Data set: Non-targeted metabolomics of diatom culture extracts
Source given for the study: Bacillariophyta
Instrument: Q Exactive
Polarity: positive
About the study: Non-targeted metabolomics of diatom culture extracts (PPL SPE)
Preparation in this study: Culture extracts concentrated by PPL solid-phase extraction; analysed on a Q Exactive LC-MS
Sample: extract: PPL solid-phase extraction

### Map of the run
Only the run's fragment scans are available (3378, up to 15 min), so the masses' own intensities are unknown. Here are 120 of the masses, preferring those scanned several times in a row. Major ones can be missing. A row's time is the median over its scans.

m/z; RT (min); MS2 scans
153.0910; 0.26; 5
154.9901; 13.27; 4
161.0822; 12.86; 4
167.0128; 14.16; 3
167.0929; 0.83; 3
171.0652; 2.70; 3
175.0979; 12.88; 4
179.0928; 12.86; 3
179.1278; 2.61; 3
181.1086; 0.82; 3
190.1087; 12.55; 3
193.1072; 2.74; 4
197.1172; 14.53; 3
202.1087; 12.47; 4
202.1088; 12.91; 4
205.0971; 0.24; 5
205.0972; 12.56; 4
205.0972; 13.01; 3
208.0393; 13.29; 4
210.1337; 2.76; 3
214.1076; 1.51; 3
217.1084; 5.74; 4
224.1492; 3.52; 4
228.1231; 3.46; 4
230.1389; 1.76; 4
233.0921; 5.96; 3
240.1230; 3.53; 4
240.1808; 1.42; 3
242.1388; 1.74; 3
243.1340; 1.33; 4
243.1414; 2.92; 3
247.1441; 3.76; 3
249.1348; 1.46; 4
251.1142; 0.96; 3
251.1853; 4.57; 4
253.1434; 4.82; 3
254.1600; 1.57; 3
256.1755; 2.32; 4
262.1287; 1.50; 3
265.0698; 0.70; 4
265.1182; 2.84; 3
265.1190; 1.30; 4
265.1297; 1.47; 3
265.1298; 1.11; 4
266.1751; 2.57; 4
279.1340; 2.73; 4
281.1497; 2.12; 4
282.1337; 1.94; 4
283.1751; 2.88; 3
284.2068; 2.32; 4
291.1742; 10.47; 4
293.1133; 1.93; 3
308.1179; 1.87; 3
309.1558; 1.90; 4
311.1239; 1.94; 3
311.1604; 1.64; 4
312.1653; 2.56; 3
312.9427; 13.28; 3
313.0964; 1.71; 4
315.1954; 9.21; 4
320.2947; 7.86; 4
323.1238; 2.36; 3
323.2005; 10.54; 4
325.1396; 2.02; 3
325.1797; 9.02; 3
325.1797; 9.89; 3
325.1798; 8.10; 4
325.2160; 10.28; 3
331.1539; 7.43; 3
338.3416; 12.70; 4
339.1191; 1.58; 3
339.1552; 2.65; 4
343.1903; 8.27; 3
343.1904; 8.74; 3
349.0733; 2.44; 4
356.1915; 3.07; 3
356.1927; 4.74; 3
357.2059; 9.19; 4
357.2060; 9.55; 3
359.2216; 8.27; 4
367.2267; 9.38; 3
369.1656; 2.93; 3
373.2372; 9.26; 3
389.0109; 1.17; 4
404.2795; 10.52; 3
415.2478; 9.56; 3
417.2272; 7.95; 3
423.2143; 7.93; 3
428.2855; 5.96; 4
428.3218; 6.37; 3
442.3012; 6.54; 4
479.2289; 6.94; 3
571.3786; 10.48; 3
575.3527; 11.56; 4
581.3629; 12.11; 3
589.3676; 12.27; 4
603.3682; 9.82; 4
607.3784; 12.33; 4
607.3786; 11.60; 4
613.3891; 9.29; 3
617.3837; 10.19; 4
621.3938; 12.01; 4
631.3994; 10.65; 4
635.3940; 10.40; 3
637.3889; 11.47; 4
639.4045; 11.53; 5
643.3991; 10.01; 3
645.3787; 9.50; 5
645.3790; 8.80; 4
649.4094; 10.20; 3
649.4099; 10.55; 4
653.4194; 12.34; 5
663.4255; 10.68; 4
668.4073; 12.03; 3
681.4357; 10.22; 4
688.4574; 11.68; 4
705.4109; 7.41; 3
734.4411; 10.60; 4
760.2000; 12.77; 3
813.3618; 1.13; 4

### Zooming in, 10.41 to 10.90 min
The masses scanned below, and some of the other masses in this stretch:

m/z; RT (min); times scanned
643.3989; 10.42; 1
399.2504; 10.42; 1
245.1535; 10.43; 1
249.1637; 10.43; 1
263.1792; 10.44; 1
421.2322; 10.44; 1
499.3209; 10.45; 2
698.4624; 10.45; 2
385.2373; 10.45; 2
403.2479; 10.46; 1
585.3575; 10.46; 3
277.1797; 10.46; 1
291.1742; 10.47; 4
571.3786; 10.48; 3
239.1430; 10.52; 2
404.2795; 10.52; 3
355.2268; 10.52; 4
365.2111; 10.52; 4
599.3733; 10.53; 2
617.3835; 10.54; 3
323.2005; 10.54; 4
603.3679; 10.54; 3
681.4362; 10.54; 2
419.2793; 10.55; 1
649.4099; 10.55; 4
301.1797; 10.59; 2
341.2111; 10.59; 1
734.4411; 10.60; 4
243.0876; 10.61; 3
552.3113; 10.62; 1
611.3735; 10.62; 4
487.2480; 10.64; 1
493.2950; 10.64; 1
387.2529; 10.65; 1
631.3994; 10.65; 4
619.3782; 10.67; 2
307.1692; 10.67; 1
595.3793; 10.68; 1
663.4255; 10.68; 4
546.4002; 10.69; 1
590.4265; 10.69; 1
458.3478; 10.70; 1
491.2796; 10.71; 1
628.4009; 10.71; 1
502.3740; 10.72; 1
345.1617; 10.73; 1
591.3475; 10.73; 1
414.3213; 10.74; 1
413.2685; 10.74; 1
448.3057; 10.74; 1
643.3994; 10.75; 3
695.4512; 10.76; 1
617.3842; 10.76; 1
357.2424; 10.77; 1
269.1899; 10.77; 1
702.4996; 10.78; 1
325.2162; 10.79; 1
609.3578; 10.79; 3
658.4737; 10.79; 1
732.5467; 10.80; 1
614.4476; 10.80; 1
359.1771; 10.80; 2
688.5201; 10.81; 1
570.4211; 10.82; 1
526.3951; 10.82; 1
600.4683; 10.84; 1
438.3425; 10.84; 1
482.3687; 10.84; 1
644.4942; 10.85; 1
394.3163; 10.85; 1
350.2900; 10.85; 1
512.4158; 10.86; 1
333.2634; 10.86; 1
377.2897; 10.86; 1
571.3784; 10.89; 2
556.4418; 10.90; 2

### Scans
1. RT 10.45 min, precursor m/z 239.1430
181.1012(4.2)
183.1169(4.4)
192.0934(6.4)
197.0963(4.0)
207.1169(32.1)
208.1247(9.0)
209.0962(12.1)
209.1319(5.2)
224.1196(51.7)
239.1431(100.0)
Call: Fragment formulas: 209.1319 C16H17+, 209.0962 C15H13O+, 207.1169 C16H15+, 183.1169 C14H15+. The ion is C17H19O+. (p = 0.99)

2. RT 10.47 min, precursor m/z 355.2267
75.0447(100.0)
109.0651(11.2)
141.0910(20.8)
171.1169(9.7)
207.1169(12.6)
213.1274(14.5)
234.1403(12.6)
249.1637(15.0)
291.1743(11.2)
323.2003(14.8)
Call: Fragments: 323.2003 C22H27O2+, 249.1637 C19H21+, 141.0910 C8H13O2+, 75.0447 C3H7O2+. The ion is C23H31O3+. (p = 0.97)

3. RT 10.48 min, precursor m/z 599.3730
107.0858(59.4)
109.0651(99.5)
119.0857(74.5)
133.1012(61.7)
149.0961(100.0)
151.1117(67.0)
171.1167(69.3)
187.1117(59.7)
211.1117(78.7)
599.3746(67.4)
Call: Level 4: C39H51O5+.

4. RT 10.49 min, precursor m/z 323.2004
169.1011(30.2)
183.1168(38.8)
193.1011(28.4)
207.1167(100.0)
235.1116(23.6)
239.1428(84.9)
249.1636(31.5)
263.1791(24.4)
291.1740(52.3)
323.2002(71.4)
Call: Fragments: 291.1740 C21H23O+, 239.1428 C17H19O+, 207.1167 C16H15+, 183.1168 C14H15+. The ion is C22H27O2+. (p = 0.99)

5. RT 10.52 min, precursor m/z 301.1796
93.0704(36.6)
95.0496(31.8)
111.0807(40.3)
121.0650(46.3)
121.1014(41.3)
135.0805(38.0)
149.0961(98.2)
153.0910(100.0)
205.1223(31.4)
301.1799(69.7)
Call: The ion is C19H25O3+. (p = 1.00)

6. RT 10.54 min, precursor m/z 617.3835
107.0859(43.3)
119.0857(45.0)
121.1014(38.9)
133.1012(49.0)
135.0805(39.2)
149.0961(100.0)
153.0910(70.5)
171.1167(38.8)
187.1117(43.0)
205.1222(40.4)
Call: Formula only (level 4): C39H52O6, [M+H]+.

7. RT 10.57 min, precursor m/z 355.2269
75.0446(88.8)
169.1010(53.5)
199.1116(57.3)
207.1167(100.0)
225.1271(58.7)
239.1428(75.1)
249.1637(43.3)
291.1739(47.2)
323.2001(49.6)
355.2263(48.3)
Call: The ion is C23H31O3+. (p = 0.95)

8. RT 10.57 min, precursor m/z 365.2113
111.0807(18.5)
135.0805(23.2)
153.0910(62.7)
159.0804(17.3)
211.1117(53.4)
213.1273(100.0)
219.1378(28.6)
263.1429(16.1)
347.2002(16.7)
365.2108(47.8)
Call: The ion is C24H29O3+. (p = 1.00)

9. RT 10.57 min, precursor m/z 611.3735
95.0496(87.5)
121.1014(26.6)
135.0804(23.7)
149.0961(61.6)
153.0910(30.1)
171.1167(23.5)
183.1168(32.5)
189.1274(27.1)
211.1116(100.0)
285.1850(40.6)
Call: Ion formula probably C40H51O5+. Another ion of the same compound would help confirm this. (p = 0.89)

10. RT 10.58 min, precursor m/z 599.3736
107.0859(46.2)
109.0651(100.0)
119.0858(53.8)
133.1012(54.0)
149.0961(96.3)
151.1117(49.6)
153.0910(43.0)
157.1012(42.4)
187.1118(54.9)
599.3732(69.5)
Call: Appears at about the same time as scan 6, and the two masses fit one molecule, C39H52O6, as [M+H]+ there and [M+H-H2O]+ here. So this ion is probably C39H51O5+.

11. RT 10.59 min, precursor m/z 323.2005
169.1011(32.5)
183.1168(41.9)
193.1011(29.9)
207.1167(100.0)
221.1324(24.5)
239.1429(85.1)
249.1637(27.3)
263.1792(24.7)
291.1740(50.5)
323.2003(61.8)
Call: The ion is C22H27O2+. (p = 0.99)

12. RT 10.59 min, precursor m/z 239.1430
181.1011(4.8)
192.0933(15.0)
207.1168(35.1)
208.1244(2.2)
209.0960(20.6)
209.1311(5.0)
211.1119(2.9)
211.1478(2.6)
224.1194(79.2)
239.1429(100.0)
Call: Assigned product ions: 209.0960 C15H13O+, 207.1168 C16H15+. The ion is C17H19O+. (p = 0.99)

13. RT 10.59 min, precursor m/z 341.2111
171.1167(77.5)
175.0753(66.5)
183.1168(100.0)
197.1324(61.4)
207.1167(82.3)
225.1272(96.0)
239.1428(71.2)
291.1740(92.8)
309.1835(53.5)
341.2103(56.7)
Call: Assigned product ions: 291.1740 C21H23O+, 225.1272 C16H17O+, 207.1167 C16H15+, 183.1168 C14H15+. The ion is C22H29O3+. (p = 1.00)

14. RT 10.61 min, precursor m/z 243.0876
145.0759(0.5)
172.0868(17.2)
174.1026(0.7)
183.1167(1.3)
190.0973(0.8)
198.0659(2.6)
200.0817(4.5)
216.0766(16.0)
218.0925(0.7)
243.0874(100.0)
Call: Losses: CHN (hydrogen cyanide) to 216.0766. C12H10N4O2, seen as [M+H]+. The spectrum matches lumichrome, n1c(O)nc2nc3cc(C)c(C)cc3nc2c1O (MSI level 2). Compound class: Organoheterocyclic compounds / Pteridines and derivatives.

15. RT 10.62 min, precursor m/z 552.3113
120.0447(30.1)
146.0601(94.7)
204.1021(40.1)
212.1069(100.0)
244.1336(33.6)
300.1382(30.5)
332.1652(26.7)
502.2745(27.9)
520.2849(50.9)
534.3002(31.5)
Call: Mass differences fit H2O to 534.3002, CH4O to 520.2849. Tentative formulas, best first: C36H42NO4+, score 0.86. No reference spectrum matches.

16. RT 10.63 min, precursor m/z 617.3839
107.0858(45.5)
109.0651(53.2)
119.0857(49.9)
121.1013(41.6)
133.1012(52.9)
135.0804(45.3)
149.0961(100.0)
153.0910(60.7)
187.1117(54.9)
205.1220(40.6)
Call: Level 4: C39H52O6 | [M+H]+.

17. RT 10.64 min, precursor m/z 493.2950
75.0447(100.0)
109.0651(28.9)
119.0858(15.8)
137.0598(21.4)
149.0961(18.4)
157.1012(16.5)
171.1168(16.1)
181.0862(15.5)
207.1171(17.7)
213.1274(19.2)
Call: Fragments: 137.0598 C8H9O2+, 109.0651 C7H9O+, 75.0447 C3H7O2+. Ion formula probably C31H41O5+. (p = 0.54)

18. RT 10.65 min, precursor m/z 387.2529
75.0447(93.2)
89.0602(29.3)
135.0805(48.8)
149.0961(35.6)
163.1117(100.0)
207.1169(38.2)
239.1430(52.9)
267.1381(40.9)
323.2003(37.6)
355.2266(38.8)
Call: Fragment formulas: 355.2266 C23H31O3+, 323.2003 C22H27O2+, 239.1430 C17H19O+, 207.1169 C16H15+, 163.1117 C11H15O+, 75.0447 C3H7O2+. The ion is C24H35O4+. (p = 0.98)

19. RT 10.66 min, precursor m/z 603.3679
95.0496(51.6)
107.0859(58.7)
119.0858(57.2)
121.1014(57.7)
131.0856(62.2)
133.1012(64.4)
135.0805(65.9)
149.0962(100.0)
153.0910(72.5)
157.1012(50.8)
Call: Fragment formulas: 153.0910 C9H13O2+, 131.0856 C10H11+, 107.0859 C8H11+. Level 4: C38H50O6 | [M+H]+.

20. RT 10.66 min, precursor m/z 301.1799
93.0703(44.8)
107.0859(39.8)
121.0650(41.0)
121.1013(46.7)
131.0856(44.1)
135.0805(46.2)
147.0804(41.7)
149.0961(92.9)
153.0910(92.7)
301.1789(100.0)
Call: The ion is C19H25O3+. (p = 1.00)

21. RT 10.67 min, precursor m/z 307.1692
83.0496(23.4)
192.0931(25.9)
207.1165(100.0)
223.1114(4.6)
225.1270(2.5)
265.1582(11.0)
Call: Formula only (level 4): ion C21H23O2+; adduct uncertain.

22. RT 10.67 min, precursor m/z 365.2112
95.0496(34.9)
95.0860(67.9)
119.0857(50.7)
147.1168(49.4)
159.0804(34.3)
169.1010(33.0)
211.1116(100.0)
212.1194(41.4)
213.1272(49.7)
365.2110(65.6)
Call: Peaks explained: 211.1116 C15H15O+, 119.0857 C9H11+, 95.0860 C7H11+. The ion is C24H29O3+. (p = 0.96)

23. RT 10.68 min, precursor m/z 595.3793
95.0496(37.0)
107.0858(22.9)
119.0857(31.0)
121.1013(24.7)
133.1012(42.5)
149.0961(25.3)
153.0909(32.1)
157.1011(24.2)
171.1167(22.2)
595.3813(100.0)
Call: Ion formula probably C40H51O4+. (p = 0.88)

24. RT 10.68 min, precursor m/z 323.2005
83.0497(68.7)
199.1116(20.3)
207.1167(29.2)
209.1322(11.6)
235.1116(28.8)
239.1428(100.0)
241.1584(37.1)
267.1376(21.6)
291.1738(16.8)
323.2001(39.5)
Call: Fragment formulas: 239.1428 C17H19O+, 83.0497 C5H7O+. The ion is C22H27O2+. (p = 1.00)

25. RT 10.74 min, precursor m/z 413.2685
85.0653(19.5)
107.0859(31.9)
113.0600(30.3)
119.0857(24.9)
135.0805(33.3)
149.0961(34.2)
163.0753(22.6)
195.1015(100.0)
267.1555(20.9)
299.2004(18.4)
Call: The ion is C26H37O4+. (p = 0.94)

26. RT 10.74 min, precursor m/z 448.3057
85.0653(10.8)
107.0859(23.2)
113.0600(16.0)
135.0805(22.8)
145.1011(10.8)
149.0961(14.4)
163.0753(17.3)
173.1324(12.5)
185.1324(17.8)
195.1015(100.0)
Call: Assigned ions: 195.1015 C11H15O3+, 185.1324 C14H17+, 163.0753 C10H11O2+, 107.0859 C8H11+. The ion is C26H42NO5+. (p = 1.00)

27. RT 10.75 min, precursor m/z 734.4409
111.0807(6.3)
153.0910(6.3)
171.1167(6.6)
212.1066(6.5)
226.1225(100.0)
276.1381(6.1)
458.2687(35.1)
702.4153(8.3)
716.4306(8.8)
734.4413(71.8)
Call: Low-mass fragments fit 171.1167 C13H15+, 111.0807 C7H11O+. Tentative formulas, best first: C47H60NO6+, score 0.35. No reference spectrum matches.

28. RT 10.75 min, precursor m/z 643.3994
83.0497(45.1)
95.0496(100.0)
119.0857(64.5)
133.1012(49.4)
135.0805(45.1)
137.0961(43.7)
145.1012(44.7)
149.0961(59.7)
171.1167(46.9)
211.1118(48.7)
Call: Tentative formulas, best first: C41H55O6+, score 0.83. The first would be C41H54O6 as [M+H]+. Under C41H55O6+: peaks explained: 211.1118 C15H15O+, 119.0857 C9H11+, 95.0496 C6H7O+. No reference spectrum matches. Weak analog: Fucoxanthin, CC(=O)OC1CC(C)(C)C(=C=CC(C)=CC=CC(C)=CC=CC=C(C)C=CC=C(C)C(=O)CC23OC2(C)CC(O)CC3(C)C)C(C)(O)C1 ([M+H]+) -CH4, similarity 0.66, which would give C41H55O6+.

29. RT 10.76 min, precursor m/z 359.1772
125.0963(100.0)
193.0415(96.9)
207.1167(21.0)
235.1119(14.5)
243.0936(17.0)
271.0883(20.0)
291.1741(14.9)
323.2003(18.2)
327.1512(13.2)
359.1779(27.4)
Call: Mass differences fit CH4O to 327.1512, HCl to 323.2003. Low-mass fragments fit 125.0963 C8H13O+. Tentative formulas, best first: C22H28ClO2+, score 0.51. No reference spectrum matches.

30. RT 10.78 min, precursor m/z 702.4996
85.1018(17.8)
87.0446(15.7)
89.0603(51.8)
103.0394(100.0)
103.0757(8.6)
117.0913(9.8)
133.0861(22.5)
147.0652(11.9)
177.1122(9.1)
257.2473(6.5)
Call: Tentatively CCCCCCCCCCCCOCCOCCOCCOCCOCCOCCOCCOCCOCCOCCOCC(=O)O or a related isomer (C34H68O13, [M+NH4]+). (p = 0.51)

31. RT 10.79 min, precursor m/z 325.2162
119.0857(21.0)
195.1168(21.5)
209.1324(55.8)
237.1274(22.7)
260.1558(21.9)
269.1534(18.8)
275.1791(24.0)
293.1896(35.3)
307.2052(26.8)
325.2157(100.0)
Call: The ion is C22H29O2+. (p = 1.00)

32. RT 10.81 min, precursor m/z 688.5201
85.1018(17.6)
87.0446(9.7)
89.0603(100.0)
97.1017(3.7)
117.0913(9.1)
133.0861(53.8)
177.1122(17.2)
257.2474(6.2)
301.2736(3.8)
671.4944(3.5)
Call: Peaks explained: 89.0603 C4H9O2+, 85.1018 C6H13+. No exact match. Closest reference: Polidocanol, CCCCCCCCCCCCOCCOCCOCCOCCOCCOCCOCCOCCOCCO ([M+NH4]+ 600.4681), shifted by +88.0524 (+C4H8O2). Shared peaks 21, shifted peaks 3. Formula C34H70O12, [M+NH4]+. The formula is firmer than the structure.

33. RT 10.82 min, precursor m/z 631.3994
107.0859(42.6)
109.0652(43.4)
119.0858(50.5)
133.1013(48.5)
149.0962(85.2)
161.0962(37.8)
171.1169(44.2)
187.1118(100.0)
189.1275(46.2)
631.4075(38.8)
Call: Ion formula probably C40H55O6+. (p = 0.52)

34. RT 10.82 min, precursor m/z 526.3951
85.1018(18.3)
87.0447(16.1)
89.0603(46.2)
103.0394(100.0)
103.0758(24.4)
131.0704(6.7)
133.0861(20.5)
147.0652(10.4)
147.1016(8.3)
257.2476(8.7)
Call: Fragments: 103.0758 C5H11O2+, 103.0394 C4H7O3+, 89.0603 C4H9O2+, 85.1018 C6H13+. Likely formula C26H52O9 ([M+NH4]+, ion C26H56NO9+). (p = 0.94).
Ranked candidates for C26H52O9 [M+NH4]+:
- CCCCCCCCCCCCOCCOCCOCCOCCOCCOCCOCC(=O)O, p=18%
- other, p=82%

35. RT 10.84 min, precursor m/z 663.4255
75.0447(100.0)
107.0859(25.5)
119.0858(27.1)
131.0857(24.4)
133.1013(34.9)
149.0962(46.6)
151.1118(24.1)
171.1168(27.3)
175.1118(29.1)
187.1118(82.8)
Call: Low-mass fragments fit 171.1168 C13H15+, 151.1118 C10H15O+, 131.0857 C10H11+, 119.0858 C9H11+, 107.0859 C8H11+. Formula: undetermined. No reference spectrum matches.

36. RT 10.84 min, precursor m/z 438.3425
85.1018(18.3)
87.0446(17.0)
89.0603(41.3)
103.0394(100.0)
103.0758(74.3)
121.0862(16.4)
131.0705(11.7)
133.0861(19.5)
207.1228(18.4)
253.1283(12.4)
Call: Likely formula C22H44O7 ([M+NH4]+, ion C22H48NO7+). (p = 0.99).
Ranked candidates for C22H44O7 [M+NH4]+:
- 3,6,9,12,15-Pentaoxaheptacosanoicacid, CCCCCCCCCCCCOCCOCCOCCOCCOCC(=O)O, p=49%
- other, p=51%

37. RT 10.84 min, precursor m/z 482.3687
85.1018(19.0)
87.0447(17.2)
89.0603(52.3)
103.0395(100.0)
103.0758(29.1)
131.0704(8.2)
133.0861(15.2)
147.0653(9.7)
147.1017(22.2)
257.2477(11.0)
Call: Likely formula C24H48O8 ([M+NH4]+, ion C24H52NO8+). (p = 0.98). Class: Carboxylic acids and derivatives.
Ranked candidates for C24H48O8 [M+NH4]+:
- 3,6,9,12,15,18-Hexaoxatriacontanoic acid, CCCCCCCCCCCCOCCOCCOCCOCCOCCOCC(=O)O, p=51%
- other, p=49%

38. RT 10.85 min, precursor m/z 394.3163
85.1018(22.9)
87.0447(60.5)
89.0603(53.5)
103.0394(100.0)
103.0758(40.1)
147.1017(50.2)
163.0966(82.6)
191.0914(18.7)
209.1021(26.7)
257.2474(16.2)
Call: Likely formula C20H40O6 ([M+NH4]+, ion C20H44NO6+). (p = 0.94).
Ranked candidates for C20H40O6 [M+NH4]+:
- CCCCCCCCCCCCOC(=O)COCCOCCOCCO (in silico), p=10%
- 2-[2-[2-(2-dodecoxyethoxy)ethoxy]ethoxy]acetic acid, CCCCCCCCCCCCOCCOCCOCCOCC(=O)O, p=4%
- other, p=86%

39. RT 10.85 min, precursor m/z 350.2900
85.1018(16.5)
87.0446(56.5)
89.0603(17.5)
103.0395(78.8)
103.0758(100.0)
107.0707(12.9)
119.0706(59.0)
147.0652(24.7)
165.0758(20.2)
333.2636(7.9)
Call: Assigned ions: 103.0758 C5H11O2+, 103.0395 C4H7O3+. Likely formula C18H36O5 ([M+NH4]+, ion C18H40NO5+). (p = 0.97)

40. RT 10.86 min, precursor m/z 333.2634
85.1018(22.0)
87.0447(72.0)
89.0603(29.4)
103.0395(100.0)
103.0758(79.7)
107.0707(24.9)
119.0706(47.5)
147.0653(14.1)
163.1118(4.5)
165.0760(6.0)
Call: Appears at about the same time as scan 39, and the two masses fit one molecule, C18H36O5, as [M+NH4]+ there and [M+H]+ here. That would make the ion C18H37O5+.

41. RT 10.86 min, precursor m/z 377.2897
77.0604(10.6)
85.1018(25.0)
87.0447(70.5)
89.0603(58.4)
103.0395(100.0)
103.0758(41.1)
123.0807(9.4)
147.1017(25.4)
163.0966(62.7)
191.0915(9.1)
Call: Elutes with scan 38, and together they fit one molecule, C20H40O6, as [M+NH4]+ there and [M+H]+ here. So this ion is probably C20H41O6+.
Ranked candidates for C20H40O6 [M+H]+:
- 2-[2-[2-(2-dodecoxyethoxy)ethoxy]ethoxy]acetic acid, CCCCCCCCCCCCOCCOCCOCCOCC(=O)O, p=23%
- other, p=77%

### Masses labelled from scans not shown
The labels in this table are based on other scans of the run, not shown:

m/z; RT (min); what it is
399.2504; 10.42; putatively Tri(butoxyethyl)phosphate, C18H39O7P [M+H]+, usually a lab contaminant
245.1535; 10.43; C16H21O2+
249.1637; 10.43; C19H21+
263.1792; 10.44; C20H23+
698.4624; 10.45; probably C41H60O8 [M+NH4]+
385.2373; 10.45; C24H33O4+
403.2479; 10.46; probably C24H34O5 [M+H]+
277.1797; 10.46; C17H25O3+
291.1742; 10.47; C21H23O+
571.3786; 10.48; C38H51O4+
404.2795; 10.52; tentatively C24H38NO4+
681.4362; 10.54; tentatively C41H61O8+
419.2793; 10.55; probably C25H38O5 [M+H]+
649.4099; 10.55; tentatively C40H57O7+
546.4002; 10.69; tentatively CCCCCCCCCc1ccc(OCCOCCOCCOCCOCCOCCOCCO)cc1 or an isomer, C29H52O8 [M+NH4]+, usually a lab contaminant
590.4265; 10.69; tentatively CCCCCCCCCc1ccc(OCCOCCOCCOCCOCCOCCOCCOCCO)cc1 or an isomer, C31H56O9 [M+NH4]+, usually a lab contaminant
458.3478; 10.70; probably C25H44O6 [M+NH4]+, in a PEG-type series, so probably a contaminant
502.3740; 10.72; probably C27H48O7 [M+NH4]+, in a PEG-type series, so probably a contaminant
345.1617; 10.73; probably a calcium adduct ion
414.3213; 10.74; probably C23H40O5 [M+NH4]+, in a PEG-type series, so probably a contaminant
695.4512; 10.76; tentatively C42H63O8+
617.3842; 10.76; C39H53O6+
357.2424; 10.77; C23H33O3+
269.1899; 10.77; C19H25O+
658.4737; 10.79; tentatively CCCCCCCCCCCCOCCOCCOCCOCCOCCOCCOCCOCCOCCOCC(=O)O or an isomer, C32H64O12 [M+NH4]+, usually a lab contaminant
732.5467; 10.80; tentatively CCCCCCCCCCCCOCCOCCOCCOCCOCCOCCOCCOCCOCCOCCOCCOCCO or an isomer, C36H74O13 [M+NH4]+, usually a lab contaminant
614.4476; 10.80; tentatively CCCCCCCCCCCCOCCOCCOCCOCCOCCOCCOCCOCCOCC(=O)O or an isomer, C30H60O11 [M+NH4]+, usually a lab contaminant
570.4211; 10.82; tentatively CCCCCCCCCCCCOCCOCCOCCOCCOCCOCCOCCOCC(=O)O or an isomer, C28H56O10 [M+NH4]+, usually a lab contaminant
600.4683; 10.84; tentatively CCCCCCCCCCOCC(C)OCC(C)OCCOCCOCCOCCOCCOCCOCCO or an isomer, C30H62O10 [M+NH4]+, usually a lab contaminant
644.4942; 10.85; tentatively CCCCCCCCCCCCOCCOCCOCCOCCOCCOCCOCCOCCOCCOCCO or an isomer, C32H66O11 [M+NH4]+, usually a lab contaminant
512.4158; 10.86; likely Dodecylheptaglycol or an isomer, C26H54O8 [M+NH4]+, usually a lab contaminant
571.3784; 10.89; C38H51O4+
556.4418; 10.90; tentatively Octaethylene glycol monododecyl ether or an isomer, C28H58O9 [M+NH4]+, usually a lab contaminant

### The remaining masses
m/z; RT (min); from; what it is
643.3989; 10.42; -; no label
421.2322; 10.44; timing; probably [M+Na]+ of the molecule that gives 399.2504 (putatively Tri(butoxyethyl)phosphate), usually a lab contaminant
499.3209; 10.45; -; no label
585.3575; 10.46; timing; probably [M+H-H2O]+ of the molecule that gives 603.3679 (C38H50O6)
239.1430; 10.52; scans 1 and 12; C17H19O+
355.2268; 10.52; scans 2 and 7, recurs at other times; C23H31O3+ (perhaps background, or a peak's tail)
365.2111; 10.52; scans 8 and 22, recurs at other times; C24H29O3+ (perhaps background, or a peak's tail)
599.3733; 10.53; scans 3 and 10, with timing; probably [M+H-H2O]+ of the molecule that gives 617.3835 (C39H52O6)
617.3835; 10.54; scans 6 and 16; probably C39H52O6 [M+H]+
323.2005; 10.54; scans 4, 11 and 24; C22H27O2+
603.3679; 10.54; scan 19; probably C38H50O6 [M+H]+
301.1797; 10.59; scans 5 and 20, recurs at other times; C19H25O3+ (perhaps background, or a peak's tail)
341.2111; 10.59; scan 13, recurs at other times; C22H29O3+ (perhaps background, or a peak's tail)
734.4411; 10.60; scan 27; no label
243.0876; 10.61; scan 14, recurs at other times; putatively lumichrome, C12H10N4O2 [M+H]+ (perhaps background, or a peak's tail)
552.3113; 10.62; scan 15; no label
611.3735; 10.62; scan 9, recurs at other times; tentatively C40H51O5+ (perhaps background, or a peak's tail)
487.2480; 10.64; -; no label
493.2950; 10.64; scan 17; tentatively C31H41O5+
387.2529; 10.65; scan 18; C24H35O4+
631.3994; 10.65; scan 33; tentatively C40H55O6+
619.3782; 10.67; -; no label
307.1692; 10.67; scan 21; C21H23O2+
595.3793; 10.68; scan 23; tentatively C40H51O4+
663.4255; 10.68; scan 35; no label
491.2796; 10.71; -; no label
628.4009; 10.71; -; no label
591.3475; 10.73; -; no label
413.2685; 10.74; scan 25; C26H37O4+
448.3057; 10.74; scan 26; C26H42NO5+
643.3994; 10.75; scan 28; no label
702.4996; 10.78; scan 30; tentatively CCCCCCCCCCCCOCCOCCOCCOCCOCCOCCOCCOCCOCCOCCOCC(=O)O or an isomer, C34H68O13 [M+NH4]+, usually a lab contaminant
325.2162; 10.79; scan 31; C22H29O2+
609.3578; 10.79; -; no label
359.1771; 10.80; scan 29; no label
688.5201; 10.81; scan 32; probably C34H70O12 [M+NH4]+, in a PEG-type series, so probably a contaminant
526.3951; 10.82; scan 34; probably C26H52O9 [M+NH4]+, in a PEG-type series, so probably a contaminant
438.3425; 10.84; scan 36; probably C22H44O7 [M+NH4]+, in a PEG-type series, so probably a contaminant
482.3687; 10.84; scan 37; probably C24H48O8 [M+NH4]+, in a PEG-type series, so probably a contaminant
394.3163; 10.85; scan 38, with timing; probably [M+NH4]+ of the molecule that gives 377.2897 (C20H40O6)
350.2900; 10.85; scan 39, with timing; probably [M+NH4]+ of the molecule that gives 333.2634 (C18H36O5)
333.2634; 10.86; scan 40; probably C18H36O5 [M+H]+
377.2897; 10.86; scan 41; probably C20H40O6 [M+H]+

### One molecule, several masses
- At 10.42 min, 2 masses probably come from one molecule, putatively Tri(butoxyethyl)phosphate (C18H39O7P), usually a lab contaminant: 399.2504 [M+H]+ and 421.2322 [M+Na]+.
- At 10.54 min, 2 masses probably come from one molecule, C39H52O6: 617.3835 [M+H]+ and 599.3733 [M+H-H2O]+.
- At 10.54 min, 2 masses probably come from one molecule, C38H50O6: 603.3679 [M+H]+ and 585.3575 [M+H-H2O]+.
- At 10.86 min, 2 masses probably come from one molecule, C18H36O5: 333.2634 [M+H]+ and 350.2900 [M+NH4]+.
- At 10.86 min, 2 masses probably come from one molecule, C20H40O6: 377.2897 [M+H]+ and 394.3163 [M+NH4]+.